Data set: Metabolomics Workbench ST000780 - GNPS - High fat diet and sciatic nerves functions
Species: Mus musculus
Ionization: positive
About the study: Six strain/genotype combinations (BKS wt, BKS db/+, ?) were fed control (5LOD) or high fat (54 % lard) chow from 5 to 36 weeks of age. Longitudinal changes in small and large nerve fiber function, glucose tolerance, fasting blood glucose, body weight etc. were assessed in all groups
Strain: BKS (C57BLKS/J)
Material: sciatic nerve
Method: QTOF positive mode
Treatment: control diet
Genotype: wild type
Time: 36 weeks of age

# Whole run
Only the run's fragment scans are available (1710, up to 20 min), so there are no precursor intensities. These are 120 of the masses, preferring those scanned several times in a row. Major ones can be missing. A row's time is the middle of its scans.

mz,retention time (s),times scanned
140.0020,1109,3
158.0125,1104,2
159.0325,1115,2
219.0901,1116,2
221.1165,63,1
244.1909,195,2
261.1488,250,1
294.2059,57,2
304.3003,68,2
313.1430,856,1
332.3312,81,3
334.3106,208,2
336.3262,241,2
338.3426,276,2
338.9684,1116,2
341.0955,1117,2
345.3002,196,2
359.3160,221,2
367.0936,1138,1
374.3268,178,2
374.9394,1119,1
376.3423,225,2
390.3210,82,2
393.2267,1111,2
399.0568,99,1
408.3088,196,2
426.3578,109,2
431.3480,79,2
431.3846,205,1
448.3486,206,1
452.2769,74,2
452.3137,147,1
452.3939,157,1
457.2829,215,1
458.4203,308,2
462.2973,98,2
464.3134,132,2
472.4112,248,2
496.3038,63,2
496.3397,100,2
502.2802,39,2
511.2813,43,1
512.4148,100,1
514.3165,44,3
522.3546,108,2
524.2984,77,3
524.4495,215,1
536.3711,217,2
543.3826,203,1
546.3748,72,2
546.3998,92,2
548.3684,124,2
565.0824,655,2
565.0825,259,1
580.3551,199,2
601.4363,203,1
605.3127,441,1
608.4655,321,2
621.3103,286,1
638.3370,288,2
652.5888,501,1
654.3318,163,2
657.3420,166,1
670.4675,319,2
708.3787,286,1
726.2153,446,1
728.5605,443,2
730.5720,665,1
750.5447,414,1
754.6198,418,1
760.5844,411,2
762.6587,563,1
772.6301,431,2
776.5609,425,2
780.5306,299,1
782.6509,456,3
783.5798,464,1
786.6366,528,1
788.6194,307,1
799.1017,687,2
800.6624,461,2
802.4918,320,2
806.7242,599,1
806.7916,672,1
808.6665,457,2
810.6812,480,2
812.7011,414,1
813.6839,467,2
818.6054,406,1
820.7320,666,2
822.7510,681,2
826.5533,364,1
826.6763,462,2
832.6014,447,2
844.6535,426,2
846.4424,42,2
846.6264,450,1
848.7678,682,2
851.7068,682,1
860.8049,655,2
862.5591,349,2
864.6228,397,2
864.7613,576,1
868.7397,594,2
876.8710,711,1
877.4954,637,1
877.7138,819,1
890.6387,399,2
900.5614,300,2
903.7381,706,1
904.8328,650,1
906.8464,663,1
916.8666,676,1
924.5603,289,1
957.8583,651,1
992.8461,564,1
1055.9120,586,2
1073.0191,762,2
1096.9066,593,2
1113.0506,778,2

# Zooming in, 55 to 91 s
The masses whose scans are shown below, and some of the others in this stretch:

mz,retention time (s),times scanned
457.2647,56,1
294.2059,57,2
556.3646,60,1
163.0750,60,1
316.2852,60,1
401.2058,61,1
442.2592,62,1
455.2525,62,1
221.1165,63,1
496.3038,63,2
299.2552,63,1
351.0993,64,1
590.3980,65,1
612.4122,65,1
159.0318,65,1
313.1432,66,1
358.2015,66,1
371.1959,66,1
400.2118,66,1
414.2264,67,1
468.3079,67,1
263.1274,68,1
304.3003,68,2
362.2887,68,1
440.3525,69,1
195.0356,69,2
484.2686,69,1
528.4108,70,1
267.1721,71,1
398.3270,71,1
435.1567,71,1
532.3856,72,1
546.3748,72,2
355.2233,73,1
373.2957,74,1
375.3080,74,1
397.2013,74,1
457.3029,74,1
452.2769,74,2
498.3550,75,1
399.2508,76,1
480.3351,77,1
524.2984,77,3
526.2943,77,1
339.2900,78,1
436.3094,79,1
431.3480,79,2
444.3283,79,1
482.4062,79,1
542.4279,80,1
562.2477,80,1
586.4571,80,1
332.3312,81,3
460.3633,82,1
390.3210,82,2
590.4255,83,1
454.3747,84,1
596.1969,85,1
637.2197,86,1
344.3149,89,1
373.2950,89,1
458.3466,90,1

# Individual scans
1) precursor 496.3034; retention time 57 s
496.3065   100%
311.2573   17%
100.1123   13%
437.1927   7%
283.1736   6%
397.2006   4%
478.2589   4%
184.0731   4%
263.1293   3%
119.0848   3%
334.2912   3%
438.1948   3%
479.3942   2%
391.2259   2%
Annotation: Best ion formula, uncertain: C23H47NO8P+. The call may need more than this one scan. (p = 0.59).
Peak formulas, by exact mass:
  496.3065: C23H47NO8P+ precursor
  397.2006: C17H34O8P+ loss of C6H13N
  391.2259: C19H36O6P+
  311.2573: C19H35O3+
  263.1293: C15H19O4+
  184.0731: C5H15NO4P+
  119.0848: C9H11+
  100.1123: C6H14N+

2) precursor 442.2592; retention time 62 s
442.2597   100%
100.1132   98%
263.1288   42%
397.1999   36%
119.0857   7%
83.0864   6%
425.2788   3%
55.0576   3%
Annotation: Candidate ion formulas, none certain: C26H36NO5+ 0.63. If C26H36NO5+: assigned product ions: 397.1999 C24H29O5+, 263.1288 C15H19O4+, 119.0857 C9H11+, 100.1132 C6H14N+, 83.0864 C6H11+. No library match.

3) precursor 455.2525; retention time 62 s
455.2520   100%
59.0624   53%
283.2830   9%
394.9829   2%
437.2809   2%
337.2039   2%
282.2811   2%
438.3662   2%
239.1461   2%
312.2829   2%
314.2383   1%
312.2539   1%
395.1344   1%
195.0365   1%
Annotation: The ion is C26H35N2O5+. Another ion of the same compound would help confirm this.

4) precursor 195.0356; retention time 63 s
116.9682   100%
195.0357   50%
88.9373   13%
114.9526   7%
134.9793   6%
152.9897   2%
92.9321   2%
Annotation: Reads as inorganic or metal-containing ion. (p = 0.80)

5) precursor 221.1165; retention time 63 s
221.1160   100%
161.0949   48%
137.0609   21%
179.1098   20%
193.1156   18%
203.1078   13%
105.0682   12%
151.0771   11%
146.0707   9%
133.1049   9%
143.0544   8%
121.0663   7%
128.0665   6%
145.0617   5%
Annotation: The ion is C13H17O3+. A better scan would help confirm this.

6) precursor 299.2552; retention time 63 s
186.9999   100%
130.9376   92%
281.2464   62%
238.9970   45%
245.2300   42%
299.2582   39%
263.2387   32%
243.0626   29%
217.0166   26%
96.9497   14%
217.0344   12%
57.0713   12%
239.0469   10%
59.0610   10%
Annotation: Best ion formula, uncertain: C18H35O3+. Some main peaks are unassigned, so the spectrum may be mixed.

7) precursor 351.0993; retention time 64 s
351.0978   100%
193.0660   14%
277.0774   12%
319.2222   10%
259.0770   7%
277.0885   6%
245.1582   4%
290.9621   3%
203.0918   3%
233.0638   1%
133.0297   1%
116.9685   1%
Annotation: The ion is C19H20KO4+. Another ion of the same compound would help confirm this.

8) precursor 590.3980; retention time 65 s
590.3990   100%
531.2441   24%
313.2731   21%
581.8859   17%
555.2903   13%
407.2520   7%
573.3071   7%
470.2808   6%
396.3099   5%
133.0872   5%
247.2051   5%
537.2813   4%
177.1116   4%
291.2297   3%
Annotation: Formula: undetermined. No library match.

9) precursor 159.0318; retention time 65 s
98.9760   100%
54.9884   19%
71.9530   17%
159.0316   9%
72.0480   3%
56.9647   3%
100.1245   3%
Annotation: Reads as inorganic or metal-containing ion. (p = 0.80)

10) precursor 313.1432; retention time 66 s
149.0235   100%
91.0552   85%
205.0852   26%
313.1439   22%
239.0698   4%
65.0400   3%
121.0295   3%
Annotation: Likely Benzyl butyl phthalate, CCCCOC(=O)c1ccccc1C(=O)OCc1ccccc1 or a close isomer (C19H20O4, [M+H]+). (p = 0.81).
Possible structures for C19H20O4 [M+H]+ (probability):
  45% Benzyl butyl phthalate, CCCCOC(=O)c1ccccc1C(=O)OCc1ccccc1
  55% none of these
Peak formulas, by exact mass:
  313.1439: C19H21O4+ precursor
  239.0698: C15H11O3+ loss of C4H10O
  205.0852: C12H13O3+
  149.0235: C8H5O3+
  91.0552: C7H7+

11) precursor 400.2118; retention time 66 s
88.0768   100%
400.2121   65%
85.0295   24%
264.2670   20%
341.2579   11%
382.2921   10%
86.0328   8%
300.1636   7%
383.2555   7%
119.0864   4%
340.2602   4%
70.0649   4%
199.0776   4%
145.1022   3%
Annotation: Fragments with one fitting formula: 88.0768 C4H10NO+, 85.0295 C4H5O2+. Formula: undetermined. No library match.

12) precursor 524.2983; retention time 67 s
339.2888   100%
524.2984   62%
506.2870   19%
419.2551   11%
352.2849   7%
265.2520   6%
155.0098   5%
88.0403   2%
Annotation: A weak lead: LPS 18:1, C24H46NO9P, [M+H]+. (p = 0.52).
Peak formulas, by exact mass:
  524.2984: C24H47NO9P+ precursor
  506.2870: C24H45NO8P+ loss of H2O
  419.2551: C21H40O6P+
  352.2849: C21H38NO3+
  339.2888: C21H39O3+
  265.2520: C18H33O+
  155.0098: C3H8O5P+

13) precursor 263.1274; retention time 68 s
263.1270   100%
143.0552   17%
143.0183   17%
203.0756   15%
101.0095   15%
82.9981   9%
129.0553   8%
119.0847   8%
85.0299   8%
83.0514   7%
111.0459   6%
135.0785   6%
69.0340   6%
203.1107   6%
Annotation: Best ion formula, uncertain: C15H19O4+. A better scan would help confirm this.

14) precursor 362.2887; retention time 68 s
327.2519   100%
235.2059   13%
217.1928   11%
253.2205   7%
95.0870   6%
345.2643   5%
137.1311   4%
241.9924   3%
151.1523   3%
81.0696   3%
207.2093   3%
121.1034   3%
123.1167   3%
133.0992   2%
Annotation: Precursor loses H2O + NH3 to 327.2519. Candidate ion formulas, none certain: C19H40NO5+ 0.63. Top candidate: [M+NH4]+ of C19H36O5. If C19H40NO5+: fragments: 345.2643 C19H37O5+, 327.2519 C19H35O4+, 235.2059 C16H27O+. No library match.

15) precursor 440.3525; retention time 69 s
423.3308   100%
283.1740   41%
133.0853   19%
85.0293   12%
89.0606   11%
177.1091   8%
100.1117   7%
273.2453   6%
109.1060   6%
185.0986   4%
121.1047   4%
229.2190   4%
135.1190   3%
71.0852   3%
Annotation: Fragments with one fitting formula: 100.1117 C6H14N+, 89.0606 C4H9O2+, 85.0293 C4H5O2+. Formula: undetermined. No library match.

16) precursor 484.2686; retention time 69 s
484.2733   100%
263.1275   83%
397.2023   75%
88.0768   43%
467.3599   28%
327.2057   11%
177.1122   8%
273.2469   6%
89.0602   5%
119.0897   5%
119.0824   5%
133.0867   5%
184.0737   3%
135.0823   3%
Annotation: Fragments with one fitting formula: 133.0867 C6H13O3+, 89.0602 C4H9O2+, 88.0768 C4H10NO+. Candidate ion formulas, none certain: C28H38NO6+ 0.47. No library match.

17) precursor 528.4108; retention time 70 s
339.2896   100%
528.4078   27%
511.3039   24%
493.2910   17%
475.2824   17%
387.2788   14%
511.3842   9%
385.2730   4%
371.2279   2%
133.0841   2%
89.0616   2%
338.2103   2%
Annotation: Best ion formula, uncertain: C26H58NO9+. Some main peaks are unassigned, so the spectrum may be mixed.

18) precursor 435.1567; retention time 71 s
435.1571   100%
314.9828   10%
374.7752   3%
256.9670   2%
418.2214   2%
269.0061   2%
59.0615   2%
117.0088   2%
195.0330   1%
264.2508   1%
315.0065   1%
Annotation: Best ion formula, uncertain: C24H28KO5+. Another ion of the same compound would help confirm this.

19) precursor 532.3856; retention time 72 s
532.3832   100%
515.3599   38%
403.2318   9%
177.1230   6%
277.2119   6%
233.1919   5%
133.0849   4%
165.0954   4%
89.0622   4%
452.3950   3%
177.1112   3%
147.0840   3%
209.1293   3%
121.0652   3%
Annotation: [M+NH4]+ of C28H50O8; best candidate, uncertain: CC(C)(C)CC(C)(C)c1ccc(OCCOCCOCCOCCOCCOCCOCCO)cc1. (p = 0.69). Likely class: Benzene and substituted derivatives. A better scan would help confirm this.
Possible structures for C28H50O8 [M+NH4]+ (probability):
  69% CC(C)(C)CC(C)(C)c1ccc(OCCOCCOCCOCCOCCOCCOCCO)cc1
  3% CCCCCC(C)(C)c1ccc(OCCOCCOCCOCCOCCOCCOCCO)cc1
  28% none of these
Peak formulas, by exact mass:
  532.3832: C28H54NO8+ precursor
  515.3599: C28H51O8+ loss of NH3
  403.2318: C20H35O8+
  233.1919: C16H25O+
  121.0652: C8H9O+

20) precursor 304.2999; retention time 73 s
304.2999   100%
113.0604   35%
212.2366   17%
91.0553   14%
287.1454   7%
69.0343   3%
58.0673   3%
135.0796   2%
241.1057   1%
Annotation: The ion is C21H38N+.

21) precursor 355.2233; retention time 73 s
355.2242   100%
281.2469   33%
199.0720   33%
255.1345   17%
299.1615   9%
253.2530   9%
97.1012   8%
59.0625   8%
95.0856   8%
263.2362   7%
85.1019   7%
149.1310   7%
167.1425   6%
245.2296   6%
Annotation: Best ion formula, uncertain: C16H36O6P+. The call may need more than this one scan. (p = 0.62).
Peak formulas, by exact mass:
  355.2242: C16H36O6P+ precursor
  299.1615: C12H28O6P+ loss of C4H8
  255.1345: C10H24O5P+
  199.0720: C6H16O5P+
  167.1425: C11H19O+
  97.1012: C7H13+
  95.0856: C7H11+
  85.1019: C6H13+

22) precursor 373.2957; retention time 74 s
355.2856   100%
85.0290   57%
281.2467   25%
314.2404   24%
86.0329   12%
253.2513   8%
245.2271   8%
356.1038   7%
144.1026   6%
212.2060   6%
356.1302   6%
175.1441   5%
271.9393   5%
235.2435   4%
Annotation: Best ion formula, uncertain: C21H41O5+. Another ion of the same compound would help confirm this. (p = 0.57).
Peak formulas, by exact mass:
  355.2856: C21H39O4+ loss of H2O
  281.2467: C18H33O2+ loss of C3H8O3
  245.2271: C18H29+
  235.2435: C17H31+
  85.0290: C4H5O2+

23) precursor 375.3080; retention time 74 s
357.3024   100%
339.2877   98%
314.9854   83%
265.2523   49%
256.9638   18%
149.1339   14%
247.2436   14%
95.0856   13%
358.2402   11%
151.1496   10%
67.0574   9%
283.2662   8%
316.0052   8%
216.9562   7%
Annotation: A weak lead: MG 18:0;O, C21H42O5, [M+H]+. (p = 0.66).
Peak formulas, by exact mass:
  357.3024: C21H41O4+ loss of H2O
  339.2877: C21H39O3+ loss of 2 H2O
  265.2523: C18H33O+
  247.2436: C18H31+
  151.1496: C11H19+
  149.1339: C11H17+
  95.0856: C7H11+

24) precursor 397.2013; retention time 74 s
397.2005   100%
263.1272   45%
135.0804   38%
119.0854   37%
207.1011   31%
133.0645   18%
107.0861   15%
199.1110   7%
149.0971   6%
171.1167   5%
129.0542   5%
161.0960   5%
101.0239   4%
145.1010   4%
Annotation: Best ion formula, uncertain: C24H29O5+. (p = 0.58).
Possible structures for C24H30O6 [M+H-H2O]+ (probability):
  10% Dimethyldibenzylidene sorbitol, Cc1ccc(C2OC3COC(c4ccc(C)c(C)c4)OC3C(C(O)CO)O2)cc1C
  3% Cc1cc(C)cc(C2OC3COC(c4cc(C)cc(C)c4)OC3C(C(O)CO)O2)c1
  87% none of these
Peak formulas, by exact mass:
  397.2005: C24H29O5+ precursor
  263.1272: C15H19O4+
  207.1011: C12H15O3+
  199.1110: C14H15O+
  171.1167: C13H15+
  161.0960: C11H13O+
  149.0971: C10H13O+
  145.1010: C11H13+
  135.0804: C9H11O+
  133.0645: C9H9O+
  129.0542: C6H9O3+
  119.0854: C9H11+
  107.0861: C8H11+
  101.0239: C4H5O3+

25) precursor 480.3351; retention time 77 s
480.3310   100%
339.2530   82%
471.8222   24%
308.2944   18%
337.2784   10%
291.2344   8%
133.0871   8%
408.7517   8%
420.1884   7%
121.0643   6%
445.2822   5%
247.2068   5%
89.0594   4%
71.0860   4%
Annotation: Fragments with one fitting formula: 133.0871 C6H13O3+, 89.0594 C4H9O2+, 71.0860 C5H11+. Formula: undetermined. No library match.

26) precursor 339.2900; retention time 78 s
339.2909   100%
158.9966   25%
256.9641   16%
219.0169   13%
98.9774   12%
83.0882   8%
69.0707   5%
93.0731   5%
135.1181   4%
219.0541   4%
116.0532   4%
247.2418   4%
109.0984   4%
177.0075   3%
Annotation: Fragments with one fitting formula: 135.1181 C10H15+, 69.0707 C5H9+. Formula: undetermined. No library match.

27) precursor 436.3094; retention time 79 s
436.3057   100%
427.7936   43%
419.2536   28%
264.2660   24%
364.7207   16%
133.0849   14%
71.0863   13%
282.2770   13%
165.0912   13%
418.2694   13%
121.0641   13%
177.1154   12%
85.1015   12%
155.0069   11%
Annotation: Fragments with one fitting formula: 85.1015 C6H13+, 71.0863 C5H11+. Formula: undetermined. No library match.

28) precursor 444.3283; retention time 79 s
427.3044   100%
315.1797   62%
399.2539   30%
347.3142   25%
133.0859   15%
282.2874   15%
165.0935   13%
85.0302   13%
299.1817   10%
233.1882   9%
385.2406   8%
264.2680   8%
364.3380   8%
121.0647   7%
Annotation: [M+NH4]+ of C24H42O6; best candidate, uncertain: CC(C)(C)CC(C)(C)c1ccc(OCCOCCOCCOCCOCCO)cc1. (p = 0.69). Likely class: Benzene and substituted derivatives. A better scan would help confirm this.
Possible structures for C24H42O6 [M+NH4]+ (probability):
  69% CC(C)(C)CC(C)(C)c1ccc(OCCOCCOCCOCCOCCO)cc1
  3% CCCCCC(C)(C)c1ccc(OCCOCCOCCOCCOCCO)cc1
  28% none of these
Peak formulas, by exact mass:
  427.3044: C24H43O6+ loss of NH3
  347.3142: C20H43O4+ loss of C4H3NO2
  315.1797: C16H27O6+
  264.2680: C18H34N+
  121.0647: C8H9O+

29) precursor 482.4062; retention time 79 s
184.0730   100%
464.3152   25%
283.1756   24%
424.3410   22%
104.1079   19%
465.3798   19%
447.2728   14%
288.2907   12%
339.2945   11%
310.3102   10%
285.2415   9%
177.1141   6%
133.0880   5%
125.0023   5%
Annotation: Precursor loses NH3 to 465.3798. Candidate ion formulas, none certain: C29H53N3NaO+ 0.67. Top candidate: [M+Na]+ of C29H53N3O. If C29H53N3NaO+: fragment formulas: 465.3798 C29H50N2NaO+, 310.3102 C20H40NO+, 104.1079 C5H14NO+. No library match.

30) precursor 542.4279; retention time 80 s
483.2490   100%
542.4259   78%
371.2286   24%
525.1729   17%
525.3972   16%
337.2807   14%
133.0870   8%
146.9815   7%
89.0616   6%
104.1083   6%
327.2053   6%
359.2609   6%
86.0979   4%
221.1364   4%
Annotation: The ion is C27H60NO9+. A better scan would help confirm this.

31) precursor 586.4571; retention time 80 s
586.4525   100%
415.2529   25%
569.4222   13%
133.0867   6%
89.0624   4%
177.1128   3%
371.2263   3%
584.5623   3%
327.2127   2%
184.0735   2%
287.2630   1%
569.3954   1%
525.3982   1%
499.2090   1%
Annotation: [M+NH4]+ of C29H60O10; a weak lead is CCCCCCCCCCCOCCOCCOCCOCCOCCOCCOCCOCCOCCO or something close to it. (p = 0.50).
Possible structures for C29H60O10 [M+NH4]+ (probability):
  24% CCCCCCCCCCCOCCOCCOCCOCCOCCOCCOCCOCCOCCO
  5% CCCCCCCCCC(C)OCCOCCOCCOCCOCCOCCOCCOCCOCCO (in silico)
  71% none of these
Peak formulas, by exact mass:
  586.4525: C29H64NO10+ precursor
  525.3982: C27H57O9+ loss of C2H7NO
  415.2529: C18H39O10+
  371.2263: C16H35O9+
  177.1128: C8H17O4+
  133.0867: C6H13O3+

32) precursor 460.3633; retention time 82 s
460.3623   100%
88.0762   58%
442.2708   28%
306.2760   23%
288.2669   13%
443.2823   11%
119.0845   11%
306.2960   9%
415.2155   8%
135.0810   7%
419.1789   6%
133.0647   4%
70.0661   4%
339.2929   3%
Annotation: Fragments with one fitting formula: 88.0762 C4H10NO+, 70.0661 C4H8N+. Formula: undetermined. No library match.

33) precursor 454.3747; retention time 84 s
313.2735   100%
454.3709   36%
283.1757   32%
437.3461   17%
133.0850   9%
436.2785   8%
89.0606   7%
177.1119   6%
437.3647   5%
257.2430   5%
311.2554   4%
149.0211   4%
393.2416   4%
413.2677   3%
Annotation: Fragments with one fitting formula: 89.0606 C4H9O2+. Formula: undetermined. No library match.

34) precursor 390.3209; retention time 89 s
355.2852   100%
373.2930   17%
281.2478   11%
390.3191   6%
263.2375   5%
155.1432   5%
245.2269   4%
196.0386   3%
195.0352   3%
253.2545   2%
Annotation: Likely formula C21H40O5 ([M+NH4]+, ion C21H44NO5+). (p = 0.99).
Peak formulas, by exact mass:
  390.3191: C21H44NO5+ precursor
  373.2930: C21H41O5+ loss of NH3
  355.2852: C21H39O4+ loss of H2O + NH3
  281.2478: C18H33O2+
  263.2375: C18H31O+
  155.1432: C10H19O+

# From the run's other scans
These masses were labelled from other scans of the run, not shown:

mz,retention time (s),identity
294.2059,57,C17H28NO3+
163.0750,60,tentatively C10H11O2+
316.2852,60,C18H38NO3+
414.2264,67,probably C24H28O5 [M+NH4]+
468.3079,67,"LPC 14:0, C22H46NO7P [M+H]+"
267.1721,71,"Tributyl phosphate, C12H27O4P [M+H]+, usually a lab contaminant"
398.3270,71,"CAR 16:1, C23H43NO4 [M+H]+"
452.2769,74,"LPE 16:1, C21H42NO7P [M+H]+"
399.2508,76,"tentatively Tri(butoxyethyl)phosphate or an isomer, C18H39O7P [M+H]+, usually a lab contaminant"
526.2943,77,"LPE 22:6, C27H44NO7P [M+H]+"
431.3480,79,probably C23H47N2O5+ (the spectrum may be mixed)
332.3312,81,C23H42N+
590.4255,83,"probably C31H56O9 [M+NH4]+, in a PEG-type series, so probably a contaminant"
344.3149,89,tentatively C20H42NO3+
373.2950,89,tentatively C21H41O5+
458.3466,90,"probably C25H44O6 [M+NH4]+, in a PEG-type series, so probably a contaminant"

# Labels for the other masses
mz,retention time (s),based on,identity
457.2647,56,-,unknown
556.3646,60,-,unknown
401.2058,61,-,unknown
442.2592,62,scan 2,unknown
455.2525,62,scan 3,probably C26H35N2O5+
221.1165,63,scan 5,probably C13H17O3+
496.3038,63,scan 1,tentatively C23H47NO8P+
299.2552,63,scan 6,tentatively C18H35O3+ (the spectrum may be mixed)
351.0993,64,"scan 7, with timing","probably [M+K]+ of the molecule that gives 313.1432 (likely Benzyl butyl phthalate or an isomer), usually a lab contaminant"
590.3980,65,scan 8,unknown
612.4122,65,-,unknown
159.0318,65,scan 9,probably an inorganic or metal-containing ion
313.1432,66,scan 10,"likely Benzyl butyl phthalate or an isomer, C19H20O4 [M+H]+, usually a lab contaminant"
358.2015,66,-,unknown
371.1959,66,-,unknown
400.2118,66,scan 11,unknown
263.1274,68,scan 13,tentatively C15H19O4+
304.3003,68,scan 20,probably C21H38N+
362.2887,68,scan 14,unknown
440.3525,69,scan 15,unknown
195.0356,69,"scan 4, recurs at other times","probably an inorganic or metal-containing ion (perhaps background, or a peak's tail)"
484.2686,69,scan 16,unknown
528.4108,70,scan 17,tentatively C26H58NO9+ (the spectrum may be mixed)
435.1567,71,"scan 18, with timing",probably [M+K]+ of the molecule that gives 414.2264 (C24H28O5)
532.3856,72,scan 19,"tentatively CC(C)(C)CC(C)(C)c1ccc(OCCOCCOCCOCCOCCOCCOCCO)cc1, C28H50O8 [M+NH4]+, usually a lab contaminant"
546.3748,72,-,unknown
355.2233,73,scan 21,tentatively C16H36O6P+
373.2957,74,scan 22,tentatively C21H41O5+
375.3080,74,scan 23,"tentatively MG 18:0;O, C21H42O5 [M+H]+"
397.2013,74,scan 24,tentatively C24H29O5+
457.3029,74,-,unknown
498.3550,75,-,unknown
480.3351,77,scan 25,unknown
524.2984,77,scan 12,"tentatively LPS 18:1, C24H46NO9P [M+H]+"
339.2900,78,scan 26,unknown
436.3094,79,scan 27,unknown
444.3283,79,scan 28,"tentatively CC(C)(C)CC(C)(C)c1ccc(OCCOCCOCCOCCOCCO)cc1, C24H42O6 [M+NH4]+, usually a lab contaminant"
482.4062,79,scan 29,unknown
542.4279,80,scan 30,probably C27H60NO9+
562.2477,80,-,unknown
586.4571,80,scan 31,"tentatively CCCCCCCCCCCOCCOCCOCCOCCOCCOCCOCCOCCOCCO or an isomer, C29H60O10 [M+NH4]+, usually a lab contaminant"
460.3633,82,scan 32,unknown
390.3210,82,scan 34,probably C21H40O5 [M+NH4]+
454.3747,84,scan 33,unknown
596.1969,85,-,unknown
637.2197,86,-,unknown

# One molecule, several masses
- At 66 s, 2 masses probably come from one molecule, likely Benzyl butyl phthalate or an isomer (C19H20O4), usually a lab contaminant: 313.1432 [M+H]+ and 351.0993 [M+K]+.
- At 67 s, 2 masses probably come from one molecule, C24H28O5: 414.2264 [M+NH4]+ and 435.1567 [M+K]+.